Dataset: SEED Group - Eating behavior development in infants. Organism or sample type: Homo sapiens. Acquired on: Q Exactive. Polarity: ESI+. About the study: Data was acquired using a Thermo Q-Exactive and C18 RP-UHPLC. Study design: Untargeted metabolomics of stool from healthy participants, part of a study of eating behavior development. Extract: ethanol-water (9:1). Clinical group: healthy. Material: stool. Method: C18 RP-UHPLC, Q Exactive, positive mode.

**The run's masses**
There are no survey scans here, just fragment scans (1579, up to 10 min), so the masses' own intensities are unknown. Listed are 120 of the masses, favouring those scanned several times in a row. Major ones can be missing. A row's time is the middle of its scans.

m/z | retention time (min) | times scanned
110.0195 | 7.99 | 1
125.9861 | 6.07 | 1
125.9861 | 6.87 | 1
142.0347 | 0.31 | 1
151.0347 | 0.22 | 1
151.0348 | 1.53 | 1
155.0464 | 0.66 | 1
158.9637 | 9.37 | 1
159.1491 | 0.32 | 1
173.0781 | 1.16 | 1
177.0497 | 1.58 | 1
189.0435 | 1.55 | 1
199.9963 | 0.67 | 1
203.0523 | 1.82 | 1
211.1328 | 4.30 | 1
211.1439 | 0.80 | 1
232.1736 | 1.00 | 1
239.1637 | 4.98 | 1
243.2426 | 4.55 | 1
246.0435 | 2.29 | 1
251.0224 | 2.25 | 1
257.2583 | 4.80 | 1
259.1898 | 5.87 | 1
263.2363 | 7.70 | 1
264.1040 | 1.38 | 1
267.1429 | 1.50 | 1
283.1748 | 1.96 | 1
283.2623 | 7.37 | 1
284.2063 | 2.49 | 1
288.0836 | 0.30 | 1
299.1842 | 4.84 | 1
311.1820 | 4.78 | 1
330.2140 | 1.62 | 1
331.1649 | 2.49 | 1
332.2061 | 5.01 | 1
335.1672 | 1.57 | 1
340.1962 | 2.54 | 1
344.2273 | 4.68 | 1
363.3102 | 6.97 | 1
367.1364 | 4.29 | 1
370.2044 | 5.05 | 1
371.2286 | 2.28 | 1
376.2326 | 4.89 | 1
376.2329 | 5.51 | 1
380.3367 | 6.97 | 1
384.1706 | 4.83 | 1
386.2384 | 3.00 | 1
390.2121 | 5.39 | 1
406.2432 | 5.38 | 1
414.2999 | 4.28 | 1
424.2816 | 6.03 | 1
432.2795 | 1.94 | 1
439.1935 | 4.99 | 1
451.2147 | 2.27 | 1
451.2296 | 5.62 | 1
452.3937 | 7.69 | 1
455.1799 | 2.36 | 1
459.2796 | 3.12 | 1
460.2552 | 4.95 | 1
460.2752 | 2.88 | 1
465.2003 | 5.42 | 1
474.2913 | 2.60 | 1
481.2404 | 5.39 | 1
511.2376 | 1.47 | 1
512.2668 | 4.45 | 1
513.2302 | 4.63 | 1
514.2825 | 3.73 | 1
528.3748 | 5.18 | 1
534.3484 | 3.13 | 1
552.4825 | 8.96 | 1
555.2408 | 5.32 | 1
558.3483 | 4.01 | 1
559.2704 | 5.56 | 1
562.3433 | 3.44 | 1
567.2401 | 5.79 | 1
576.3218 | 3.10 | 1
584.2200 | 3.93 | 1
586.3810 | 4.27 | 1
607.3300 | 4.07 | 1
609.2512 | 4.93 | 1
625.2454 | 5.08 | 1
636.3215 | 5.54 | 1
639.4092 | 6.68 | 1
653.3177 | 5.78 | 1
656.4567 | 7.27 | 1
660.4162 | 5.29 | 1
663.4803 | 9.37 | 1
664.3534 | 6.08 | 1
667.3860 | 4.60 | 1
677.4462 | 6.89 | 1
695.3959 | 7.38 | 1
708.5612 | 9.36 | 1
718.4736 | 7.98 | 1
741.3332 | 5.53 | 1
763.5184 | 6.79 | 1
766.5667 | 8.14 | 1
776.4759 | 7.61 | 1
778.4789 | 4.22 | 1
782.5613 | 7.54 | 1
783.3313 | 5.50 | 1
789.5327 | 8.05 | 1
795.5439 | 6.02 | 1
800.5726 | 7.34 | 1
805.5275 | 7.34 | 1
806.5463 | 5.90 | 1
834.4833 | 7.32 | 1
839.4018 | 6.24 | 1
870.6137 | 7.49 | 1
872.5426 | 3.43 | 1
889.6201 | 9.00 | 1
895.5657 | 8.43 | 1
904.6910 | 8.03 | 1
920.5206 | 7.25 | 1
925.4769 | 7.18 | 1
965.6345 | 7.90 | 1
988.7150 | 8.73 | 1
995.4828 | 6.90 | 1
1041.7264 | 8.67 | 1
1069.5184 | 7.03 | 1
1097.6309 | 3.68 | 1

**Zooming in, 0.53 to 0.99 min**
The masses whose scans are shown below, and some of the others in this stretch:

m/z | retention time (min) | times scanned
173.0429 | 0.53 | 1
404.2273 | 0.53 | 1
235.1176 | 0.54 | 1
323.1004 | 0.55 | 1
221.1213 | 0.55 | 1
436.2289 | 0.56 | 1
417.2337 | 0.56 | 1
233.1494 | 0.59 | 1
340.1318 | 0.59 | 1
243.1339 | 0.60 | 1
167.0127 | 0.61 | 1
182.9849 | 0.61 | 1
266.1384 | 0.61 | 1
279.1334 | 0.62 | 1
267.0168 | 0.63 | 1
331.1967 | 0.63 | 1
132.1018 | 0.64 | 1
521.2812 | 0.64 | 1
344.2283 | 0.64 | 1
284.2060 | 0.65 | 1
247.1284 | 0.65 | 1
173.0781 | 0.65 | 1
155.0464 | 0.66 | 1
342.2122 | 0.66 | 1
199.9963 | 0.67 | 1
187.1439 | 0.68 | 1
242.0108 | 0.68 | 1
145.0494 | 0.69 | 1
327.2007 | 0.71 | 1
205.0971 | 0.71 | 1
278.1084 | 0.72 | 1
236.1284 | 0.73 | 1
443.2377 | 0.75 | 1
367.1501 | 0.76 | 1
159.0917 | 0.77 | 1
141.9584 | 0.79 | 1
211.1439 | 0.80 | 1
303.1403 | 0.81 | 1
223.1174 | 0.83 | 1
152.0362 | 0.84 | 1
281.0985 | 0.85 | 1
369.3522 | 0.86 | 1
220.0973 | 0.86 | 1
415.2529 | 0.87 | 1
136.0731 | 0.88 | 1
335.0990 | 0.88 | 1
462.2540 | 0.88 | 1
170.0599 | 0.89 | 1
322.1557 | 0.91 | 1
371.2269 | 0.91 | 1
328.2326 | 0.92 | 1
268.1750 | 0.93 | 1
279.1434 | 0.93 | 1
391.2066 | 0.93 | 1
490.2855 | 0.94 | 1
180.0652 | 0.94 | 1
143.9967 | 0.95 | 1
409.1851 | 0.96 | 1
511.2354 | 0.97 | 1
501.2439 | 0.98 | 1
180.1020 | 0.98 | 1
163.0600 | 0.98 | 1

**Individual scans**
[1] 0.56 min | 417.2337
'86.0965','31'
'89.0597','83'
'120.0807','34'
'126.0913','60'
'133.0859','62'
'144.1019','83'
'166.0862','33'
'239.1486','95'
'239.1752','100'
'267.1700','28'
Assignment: Best ion formula, uncertain: C18H33N4O7+.
Fragment ions:
- 267.1700 = C14H23N2O3+ (loss of C4H10N2O4)
- 239.1752 = C13H23N2O2+ (loss of C5H10N2O5)
- 239.1486 = C10H23O6+ (loss of C8H10N4O)
- 166.0862 = C9H12NO2+
- 144.1019 = C7H14NO2+
- 126.0913 = C7H12NO+
- 120.0807 = C8H10N+
- 89.0597 = C4H9O2+
- 86.0965 = C5H12N+

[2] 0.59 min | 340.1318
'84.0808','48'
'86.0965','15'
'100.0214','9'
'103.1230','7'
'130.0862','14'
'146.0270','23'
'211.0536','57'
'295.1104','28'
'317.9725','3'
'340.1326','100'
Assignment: [M+H]+ of C15H21N3O4S; best candidate, uncertain: CC1(C)SC(CNC(=O)C(N)c2ccc(O)cc2)NC1C(=O)O. Class: Carboxylic acids and derivatives. A better scan would help confirm this.
Chance of each structure for C15H21N3O4S [M+H]+:
- CC1(C)SC(CNC(=O)C(N)c2ccc(O)cc2)NC1C(=O)O 0.58
- something else 0.42
Fragment ions:
- 340.1326 = precursor
- 295.1104 = C14H19N2O3S+ (loss of CH3NO)
- 211.0536 = C9H11N2O2S+ (loss of C6H11NO2)
- 146.0270 = C5H8NO2S+ (loss of C10H14N2O2)
- 130.0862 = C6H12NO2+
- 103.1230 = C5H15N2+
- 100.0214 = C4H6NS+
- 86.0965 = C5H12N+
- 84.0808 = C5H10N+

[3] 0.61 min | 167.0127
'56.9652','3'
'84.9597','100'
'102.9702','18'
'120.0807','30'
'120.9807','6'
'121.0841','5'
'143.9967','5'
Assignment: Reads as calcium adduct ion (CaC5H7N2O2+).

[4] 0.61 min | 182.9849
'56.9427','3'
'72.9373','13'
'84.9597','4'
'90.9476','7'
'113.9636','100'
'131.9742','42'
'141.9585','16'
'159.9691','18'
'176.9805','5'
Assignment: Reads as inorganic or metal-containing ion.

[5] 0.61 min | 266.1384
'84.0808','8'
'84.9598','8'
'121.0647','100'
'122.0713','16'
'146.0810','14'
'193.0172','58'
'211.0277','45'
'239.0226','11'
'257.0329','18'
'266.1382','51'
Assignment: Best ion formula, uncertain: C14H20NO4+.

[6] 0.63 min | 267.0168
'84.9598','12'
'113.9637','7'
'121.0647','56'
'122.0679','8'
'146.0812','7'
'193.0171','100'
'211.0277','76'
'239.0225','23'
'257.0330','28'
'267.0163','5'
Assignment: Reads as metal adduct ion.

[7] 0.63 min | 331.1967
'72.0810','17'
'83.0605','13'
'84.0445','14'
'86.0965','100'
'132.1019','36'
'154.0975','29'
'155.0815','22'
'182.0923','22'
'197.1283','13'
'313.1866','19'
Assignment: Ion C14H27N4O5+, likely [M+H]+ of C14H26N4O5; structure open.
Fragment ions:
- 313.1866 = C14H25N4O4+ (loss of H2O)
- 197.1283 = C10H17N2O2+ (loss of C4H10N2O3)
- 182.0923 = C8H12N3O2+ (loss of C6H15NO3)
- 155.0815 = C7H11N2O2+ (loss of C7H16N2O3)
- 154.0975 = C7H12N3O+ (loss of C7H15NO4)
- 132.1019 = C6H14NO2+ (loss of C8H13N3O3)
- 86.0965 = C5H12N+
- 84.0445 = C4H6NO+
- 83.0605 = C4H7N2+
- 72.0810 = C4H10N+

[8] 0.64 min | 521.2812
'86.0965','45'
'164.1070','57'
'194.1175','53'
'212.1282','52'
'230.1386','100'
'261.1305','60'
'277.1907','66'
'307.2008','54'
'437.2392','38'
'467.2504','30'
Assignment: Ion C22H41N4O10+, likely [M+H]+ of C22H40N4O10; structure open.
Fragment ions:
- 467.2504 = C22H35N4O7+ (loss of 3 H2O)
- 307.2008 = C17H27N2O3+
- 277.1907 = C16H25N2O2+
- 230.1386 = C11H20NO4+
- 212.1282 = C11H18NO3+
- 194.1175 = C11H16NO2+
- 164.1070 = C10H14NO+
- 86.0965 = C5H12N+

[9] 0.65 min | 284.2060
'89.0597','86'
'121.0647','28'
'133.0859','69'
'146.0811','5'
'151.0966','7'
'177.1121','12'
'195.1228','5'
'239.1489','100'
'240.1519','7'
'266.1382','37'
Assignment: [M+NH4]+ of C12H26O6; best candidate, uncertain: 3,6,9,12,15-Pentaoxaheptadecan-1-ol, CCOCCOCCOCCOCCOCCO. Class: Organooxygen compounds.
Chance of each structure for C12H26O6 [M+NH4]+:
- 3,6,9,12,15-Pentaoxaheptadecan-1-ol, CCOCCOCCOCCOCCOCCO 0.53
- something else 0.47
Fragment ions:
- 239.1489 = C10H23O6+ (loss of C2H7N)
- 195.1228 = C8H19O5+ (loss of C4H11NO)
- 151.0966 = C6H15O4+ (loss of C6H15NO2)
- 121.0647 = C8H9O+
- 89.0597 = C4H9O2+

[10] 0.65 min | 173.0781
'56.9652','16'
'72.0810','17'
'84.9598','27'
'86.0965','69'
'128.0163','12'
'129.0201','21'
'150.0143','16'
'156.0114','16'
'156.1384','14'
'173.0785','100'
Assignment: No confident match or formula.

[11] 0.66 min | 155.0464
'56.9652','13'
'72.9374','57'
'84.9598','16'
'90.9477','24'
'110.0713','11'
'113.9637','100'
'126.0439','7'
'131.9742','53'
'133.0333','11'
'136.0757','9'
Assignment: Not annotated.

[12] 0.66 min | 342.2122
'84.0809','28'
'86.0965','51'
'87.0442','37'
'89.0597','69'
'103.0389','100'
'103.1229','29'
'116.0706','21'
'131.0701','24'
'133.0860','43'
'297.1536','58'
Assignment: Best ion formula, uncertain: C14H32NO8+.
Fragment ions:
- 297.1536 = C12H25O8+ (loss of C2H7N)
- 131.0701 = C6H11O3+
- 103.0389 = C4H7O3+
- 89.0597 = C4H9O2+
- 87.0442 = C4H7O2+

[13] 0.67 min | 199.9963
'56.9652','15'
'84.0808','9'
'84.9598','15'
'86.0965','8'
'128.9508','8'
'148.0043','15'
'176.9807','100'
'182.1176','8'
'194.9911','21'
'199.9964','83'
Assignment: Reads as inorganic or metal-containing ion.

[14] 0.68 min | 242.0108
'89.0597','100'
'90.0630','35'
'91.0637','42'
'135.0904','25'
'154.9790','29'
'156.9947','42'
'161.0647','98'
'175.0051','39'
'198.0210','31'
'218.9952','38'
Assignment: Reads as iron adduct ion (FeC8H12NO4+).

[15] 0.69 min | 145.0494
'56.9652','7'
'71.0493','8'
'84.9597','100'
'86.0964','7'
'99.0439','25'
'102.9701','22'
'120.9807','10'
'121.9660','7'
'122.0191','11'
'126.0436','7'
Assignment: Best ion formula, uncertain: C6H9O4+. Much of the strong signal is not assigned to this ion.

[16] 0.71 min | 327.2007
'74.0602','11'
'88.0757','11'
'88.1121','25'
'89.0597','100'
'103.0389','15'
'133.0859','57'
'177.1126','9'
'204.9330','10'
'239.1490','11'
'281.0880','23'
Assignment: Likely heptaethylene glycol, OCCOCCOCCOCCOCCOCCOCCO (C14H30O8, [M+H]+).
Chance of each structure for C14H30O8 [M+H]+:
- heptaethylene glycol, OCCOCCOCCOCCOCCOCCOCCO 0.90
- something else 0.10
Fragment ions:
- 239.1490 = C10H23O6+ (loss of C4H8O2)
- 177.1126 = C8H17O4+ (loss of C6H14O4)
- 103.0389 = C4H7O3+
- 89.0597 = C4H9O2+

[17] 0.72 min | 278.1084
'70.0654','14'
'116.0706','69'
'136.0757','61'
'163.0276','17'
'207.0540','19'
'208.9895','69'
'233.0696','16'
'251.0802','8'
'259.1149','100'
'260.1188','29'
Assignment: By mass alone: 70.0654 C4H8N+.

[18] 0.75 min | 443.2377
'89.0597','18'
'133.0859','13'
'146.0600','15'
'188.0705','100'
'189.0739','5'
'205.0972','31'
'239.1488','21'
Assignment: Candidate ion formulas, none certain: C21H35N2O8+, score 0.73. Assuming C21H35N2O8+: fragment formulas: 239.1488 C10H23O6+, 205.0972 C11H13N2O2+, 188.0705 C11H10NO2+, 146.0600 C9H8NO+, 89.0597 C4H9O2+.

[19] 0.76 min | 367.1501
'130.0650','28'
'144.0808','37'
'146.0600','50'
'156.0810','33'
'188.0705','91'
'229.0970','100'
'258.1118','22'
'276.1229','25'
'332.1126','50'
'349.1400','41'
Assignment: Likely 1-beta-D-Glucopyranosyl-L-tryptophan, NC(Cc1cn(C2OC(CO)C(O)C(O)C2O)c2ccccc12)C(=O)O or a close isomer (C17H22N2O7, [M+H]+).
Fragment ions:
- 349.1400 = C17H21N2O6+ (loss of H2O)
- 332.1126 = C17H18NO6+ (loss of H2O + NH3)
- 276.1229 = C15H18NO4+ (loss of C2H5NO3)
- 258.1118 = C15H16NO3+ (loss of C2H7NO4)
- 229.0970 = C13H13N2O2+ (loss of C4H10O5)
- 188.0705 = C11H10NO2+ (loss of C6H13NO5)
- 156.0810 = C11H10N+
- 146.0600 = C9H8NO+
- 144.0808 = C10H10N+
- 130.0650 = C9H8N+

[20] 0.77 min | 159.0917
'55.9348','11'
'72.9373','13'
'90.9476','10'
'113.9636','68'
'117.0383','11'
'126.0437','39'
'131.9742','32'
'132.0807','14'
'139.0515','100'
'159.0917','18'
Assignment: Best ion formula, uncertain: C10H11N2+. A better scan would help confirm this. Much of the strong signal is not assigned to this ion.

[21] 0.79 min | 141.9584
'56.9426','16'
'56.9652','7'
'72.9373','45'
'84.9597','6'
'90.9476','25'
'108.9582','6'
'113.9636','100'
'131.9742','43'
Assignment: Reads as inorganic or metal-containing ion.

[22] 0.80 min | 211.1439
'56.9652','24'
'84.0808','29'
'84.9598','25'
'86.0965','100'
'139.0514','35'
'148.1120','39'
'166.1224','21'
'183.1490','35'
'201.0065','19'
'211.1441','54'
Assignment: Ion C11H19N2O2+, likely [M+H]+ of C11H18N2O2; structure open.
Fragment ions:
- 211.1441 = precursor
- 183.1490 = C10H19N2O+ (loss of CO)
- 166.1224 = C10H16NO+ (loss of CH3NO)
- 148.1120 = C10H14N+ (loss of CH5NO2)
- 86.0965 = C5H12N+ (loss of C6H7NO2)
- 84.0808 = C5H10N+ (loss of C6H9NO2)

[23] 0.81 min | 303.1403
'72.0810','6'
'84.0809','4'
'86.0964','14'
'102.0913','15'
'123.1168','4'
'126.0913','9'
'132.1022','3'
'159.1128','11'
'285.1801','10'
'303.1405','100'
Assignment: By mass alone: 123.1168 C9H15+, 102.0913 C5H12NO+, 86.0964 C5H12N+, 84.0809 C5H10N+, 72.0810 C4H10N+.

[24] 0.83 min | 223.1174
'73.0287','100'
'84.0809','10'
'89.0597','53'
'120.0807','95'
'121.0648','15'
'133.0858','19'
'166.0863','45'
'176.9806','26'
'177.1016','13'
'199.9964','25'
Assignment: By mass alone: 120.0807 C8H10N+, 89.0597 C4H9O2+, 84.0809 C5H10N+, 73.0287 C3H5O2+.

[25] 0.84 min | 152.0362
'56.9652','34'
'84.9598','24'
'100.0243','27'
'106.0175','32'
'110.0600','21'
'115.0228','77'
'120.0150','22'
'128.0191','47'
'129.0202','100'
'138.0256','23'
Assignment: No confident match or formula.

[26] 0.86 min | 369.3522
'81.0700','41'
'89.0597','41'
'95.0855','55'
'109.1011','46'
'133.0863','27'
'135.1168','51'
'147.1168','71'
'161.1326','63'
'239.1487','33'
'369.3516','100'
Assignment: By mass alone: 161.1326 C12H17+, 147.1168 C11H15+, 135.1168 C10H15+, 109.1011 C8H13+, 95.0855 C7H11+, 89.0597 C4H9O2+, 81.0700 C6H9+.

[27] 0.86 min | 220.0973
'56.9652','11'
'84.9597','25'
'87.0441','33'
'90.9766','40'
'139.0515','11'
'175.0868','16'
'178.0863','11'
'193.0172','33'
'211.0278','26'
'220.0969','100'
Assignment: Best ion formula, uncertain: C12H14NO3+. A better scan would help confirm this. Much of the strong signal is not assigned to this ion.

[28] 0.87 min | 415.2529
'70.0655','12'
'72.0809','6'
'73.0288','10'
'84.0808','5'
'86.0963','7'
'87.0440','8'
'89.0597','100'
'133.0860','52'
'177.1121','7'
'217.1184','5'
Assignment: By mass alone: 89.0597 C4H9O2+, 87.0440 C4H7O2+, 86.0963 C5H12N+, 84.0808 C5H10N+, 73.0288 C3H5O2+, 72.0809 C4H10N+, 70.0655 C4H8N+.

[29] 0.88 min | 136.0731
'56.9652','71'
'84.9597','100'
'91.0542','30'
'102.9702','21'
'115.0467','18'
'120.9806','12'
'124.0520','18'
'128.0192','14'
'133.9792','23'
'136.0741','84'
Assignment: The ion is C6H11NNaO+. Another ion of the same compound would help confirm this. Much of the strong signal is not assigned to this ion.

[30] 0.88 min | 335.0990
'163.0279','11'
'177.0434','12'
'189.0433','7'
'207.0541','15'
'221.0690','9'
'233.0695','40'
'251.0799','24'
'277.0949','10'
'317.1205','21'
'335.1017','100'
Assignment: Reads as metal adduct ion.

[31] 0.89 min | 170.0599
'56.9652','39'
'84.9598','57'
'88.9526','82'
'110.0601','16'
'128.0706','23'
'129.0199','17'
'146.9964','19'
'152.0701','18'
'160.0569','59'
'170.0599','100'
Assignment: Best ion formula, uncertain: C11H8NO+. A better scan would help confirm this. Much of the strong signal is not assigned to this ion.

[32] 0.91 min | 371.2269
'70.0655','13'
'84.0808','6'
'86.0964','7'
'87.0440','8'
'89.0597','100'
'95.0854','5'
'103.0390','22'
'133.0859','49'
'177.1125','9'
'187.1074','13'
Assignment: By mass alone: 103.0390 C4H7O3+, 95.0854 C7H11+, 89.0597 C4H9O2+, 87.0440 C4H7O2+, 86.0964 C5H12N+, 84.0808 C5H10N+, 70.0655 C4H8N+.

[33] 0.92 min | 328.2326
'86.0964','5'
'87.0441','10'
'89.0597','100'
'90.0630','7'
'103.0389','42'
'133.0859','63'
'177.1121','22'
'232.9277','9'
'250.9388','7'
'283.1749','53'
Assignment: Ion C14H34NO7+, likely [M+NH4]+ of C14H30O7; structure open.
Chance of each structure for C14H30O7 [M+NH4]+:
- CCOCCOCCOCCOCCOCCOCCO 0.38
- CCC(O)COCCOCCOCCOCCOCCO 0.04
- something else 0.58
Fragment ions:
- 283.1749 = C12H27O7+ (loss of C2H7N)
- 177.1121 = C8H17O4+
- 103.0389 = C4H7O3+
- 89.0597 = C4H9O2+
- 87.0441 = C4H7O2+

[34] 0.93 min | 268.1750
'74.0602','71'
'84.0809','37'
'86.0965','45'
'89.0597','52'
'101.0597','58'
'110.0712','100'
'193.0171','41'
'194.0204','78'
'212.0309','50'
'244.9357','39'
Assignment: Best ion formula, uncertain: C11H26NO6+. This spectrum alone may not be enough to confirm it.
Fragment ions:
- 101.0597 = C5H9O2+
- 89.0597 = C4H9O2+ (loss of C7H17NO4)

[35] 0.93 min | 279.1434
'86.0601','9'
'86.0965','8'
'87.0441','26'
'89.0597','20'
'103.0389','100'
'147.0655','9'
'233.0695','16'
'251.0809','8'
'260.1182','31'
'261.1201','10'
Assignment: Best ion formula, uncertain: C12H23O7+.
Chance of each structure for C12H22O7 [M+H]+:
- 1,4,7,10,13,16-hexaoxacyclooctadecan-2-one, O=C1COCCOCCOCCOCCOCCO1 0.36
- C1=COCCOCCOOCCOCCOCCO1 (in silico) 0.03
- something else 0.61
Fragment ions:
- 147.0655 = C6H11O4+ (loss of C6H12O3)
- 103.0389 = C4H7O3+ (loss of C8H16O4)
- 89.0597 = C4H9O2+ (loss of C8H14O5)
- 87.0441 = C4H7O2+ (loss of C8H16O5)

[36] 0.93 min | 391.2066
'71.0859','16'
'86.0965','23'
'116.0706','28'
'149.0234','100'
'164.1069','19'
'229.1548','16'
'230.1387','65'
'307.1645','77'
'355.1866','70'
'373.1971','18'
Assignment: Ion C17H31N2O8+, likely [M+H]+ of C17H30N2O8; structure open. A better scan would help confirm this.
Chance of each structure for C17H30N2O8 [M+H]+:
- CC(C)CC(NCC(=O)C(O)C(O)C(O)CO)C(=O)N1CCCC1C(=O)O (in silico) 0.12
- something else 0.88
Fragment ions:
- 373.1971 = C17H29N2O7+ (loss of H2O)
- 355.1866 = C17H27N2O6+ (loss of 2 H2O)
- 307.1645 = C16H23N2O4+
- 230.1387 = C11H20NO4+ (loss of C6H11NO4)
- 229.1548 = C11H21N2O3+ (loss of C6H10O5)
- 164.1069 = C10H14NO+
- 149.0234 = C8H5O3+
- 116.0706 = C5H10NO2+
- 86.0965 = C5H12N+
- 71.0859 = C5H11+

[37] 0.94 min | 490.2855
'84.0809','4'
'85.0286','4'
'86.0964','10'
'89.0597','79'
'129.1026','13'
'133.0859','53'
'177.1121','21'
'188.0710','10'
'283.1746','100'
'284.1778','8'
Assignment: Best ion formula, uncertain: C20H44NO12+. This spectrum alone may not be enough to confirm it.
Fragment ions:
- 283.1746 = C12H27O7+
- 188.0710 = C11H10NO2+
- 177.1121 = C8H17O4+
- 89.0597 = C4H9O2+

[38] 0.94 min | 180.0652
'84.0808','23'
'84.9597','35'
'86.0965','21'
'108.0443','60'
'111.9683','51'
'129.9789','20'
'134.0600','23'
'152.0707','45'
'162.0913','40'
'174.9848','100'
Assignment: Best ion formula, uncertain: C9H10NO3+.

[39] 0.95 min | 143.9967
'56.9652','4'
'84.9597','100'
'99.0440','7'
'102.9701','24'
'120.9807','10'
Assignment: Reads as inorganic or metal-containing ion. A better scan would help confirm this.

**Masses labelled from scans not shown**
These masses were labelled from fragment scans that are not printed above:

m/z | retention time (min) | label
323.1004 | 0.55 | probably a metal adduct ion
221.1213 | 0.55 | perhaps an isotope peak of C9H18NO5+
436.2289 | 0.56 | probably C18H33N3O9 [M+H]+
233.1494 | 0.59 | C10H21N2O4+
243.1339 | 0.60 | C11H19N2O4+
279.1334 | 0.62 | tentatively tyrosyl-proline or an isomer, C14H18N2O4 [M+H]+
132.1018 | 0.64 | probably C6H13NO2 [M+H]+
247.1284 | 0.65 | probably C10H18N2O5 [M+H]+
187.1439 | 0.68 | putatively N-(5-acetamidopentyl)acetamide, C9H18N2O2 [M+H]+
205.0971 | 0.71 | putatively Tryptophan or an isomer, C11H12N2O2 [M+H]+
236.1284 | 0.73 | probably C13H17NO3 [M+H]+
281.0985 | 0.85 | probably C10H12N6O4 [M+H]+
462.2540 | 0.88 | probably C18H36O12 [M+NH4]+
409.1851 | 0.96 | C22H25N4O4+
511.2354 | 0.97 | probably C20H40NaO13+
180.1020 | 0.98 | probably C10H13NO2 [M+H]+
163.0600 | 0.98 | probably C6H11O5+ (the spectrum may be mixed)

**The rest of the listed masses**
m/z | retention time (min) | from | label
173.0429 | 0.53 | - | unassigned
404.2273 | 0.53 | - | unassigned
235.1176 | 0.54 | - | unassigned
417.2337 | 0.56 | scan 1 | tentatively C18H33N4O7+
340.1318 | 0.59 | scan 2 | tentatively CC1(C)SC(CNC(=O)C(N)c2ccc(O)cc2)NC1C(=O)O, C15H21N3O4S [M+H]+
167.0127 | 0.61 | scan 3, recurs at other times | probably a calcium adduct ion (perhaps background, or a peak's tail)
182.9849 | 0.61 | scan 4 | probably an inorganic or metal-containing ion
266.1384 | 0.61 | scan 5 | tentatively C14H20NO4+
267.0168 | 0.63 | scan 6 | probably a metal adduct ion
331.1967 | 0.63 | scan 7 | probably C14H26N4O5 [M+H]+
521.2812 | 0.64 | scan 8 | probably C22H40N4O10 [M+H]+
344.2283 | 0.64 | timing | probably [M+NH4]+ of the molecule that gives 327.2007 (likely heptaethylene glycol), usually a lab contaminant
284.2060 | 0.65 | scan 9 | tentatively 3,6,9,12,15-Pentaoxaheptadecan-1-ol, C12H26O6 [M+NH4]+, usually a lab contaminant
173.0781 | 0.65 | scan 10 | unassigned
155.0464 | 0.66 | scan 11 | unassigned
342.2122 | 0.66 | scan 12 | tentatively C14H32NO8+
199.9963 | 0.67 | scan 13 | probably an inorganic or metal-containing ion
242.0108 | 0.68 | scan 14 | probably an iron adduct ion
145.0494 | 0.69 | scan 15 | tentatively C6H9O4+ (the spectrum may be mixed)
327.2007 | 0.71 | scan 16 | likely heptaethylene glycol, C14H30O8 [M+H]+, usually a lab contaminant
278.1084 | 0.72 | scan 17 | unassigned
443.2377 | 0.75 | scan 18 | unassigned
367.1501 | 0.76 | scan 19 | likely 1-beta-D-Glucopyranosyl-L-tryptophan or an isomer, C17H22N2O7 [M+H]+
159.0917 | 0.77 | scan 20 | tentatively C10H11N2+ (the spectrum may be mixed)
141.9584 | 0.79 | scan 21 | probably an inorganic or metal-containing ion
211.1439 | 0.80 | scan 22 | probably C11H18N2O2 [M+H]+
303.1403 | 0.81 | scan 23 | unassigned
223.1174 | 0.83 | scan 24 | unassigned
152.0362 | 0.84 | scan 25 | unassigned
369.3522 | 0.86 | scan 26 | unassigned
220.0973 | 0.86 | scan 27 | tentatively C12H14NO3+ (the spectrum may be mixed)
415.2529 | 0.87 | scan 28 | unassigned
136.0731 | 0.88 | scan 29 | probably C6H11NNaO+ (the spectrum may be mixed)
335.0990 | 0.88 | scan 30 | probably a metal adduct ion
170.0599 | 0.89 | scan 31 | tentatively C11H8NO+ (the spectrum may be mixed)
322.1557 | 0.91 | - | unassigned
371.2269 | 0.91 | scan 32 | unassigned
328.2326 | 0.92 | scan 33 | probably C14H30O7 [M+NH4]+
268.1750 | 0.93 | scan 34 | tentatively C11H26NO6+
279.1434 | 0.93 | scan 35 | tentatively C12H23O7+
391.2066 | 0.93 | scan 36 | probably C17H30N2O8 [M+H]+
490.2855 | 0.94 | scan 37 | tentatively C20H44NO12+
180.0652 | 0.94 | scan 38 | tentatively C9H10NO3+
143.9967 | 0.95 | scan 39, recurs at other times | probably an inorganic or metal-containing ion (perhaps background, or a peak's tail)
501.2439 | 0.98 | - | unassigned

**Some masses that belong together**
- At 0.71 min, 2 masses probably come from one molecule, likely heptaethylene glycol (C14H30O8), usually a lab contaminant: 327.2007 [M+H]+ and 344.2283 [M+NH4]+.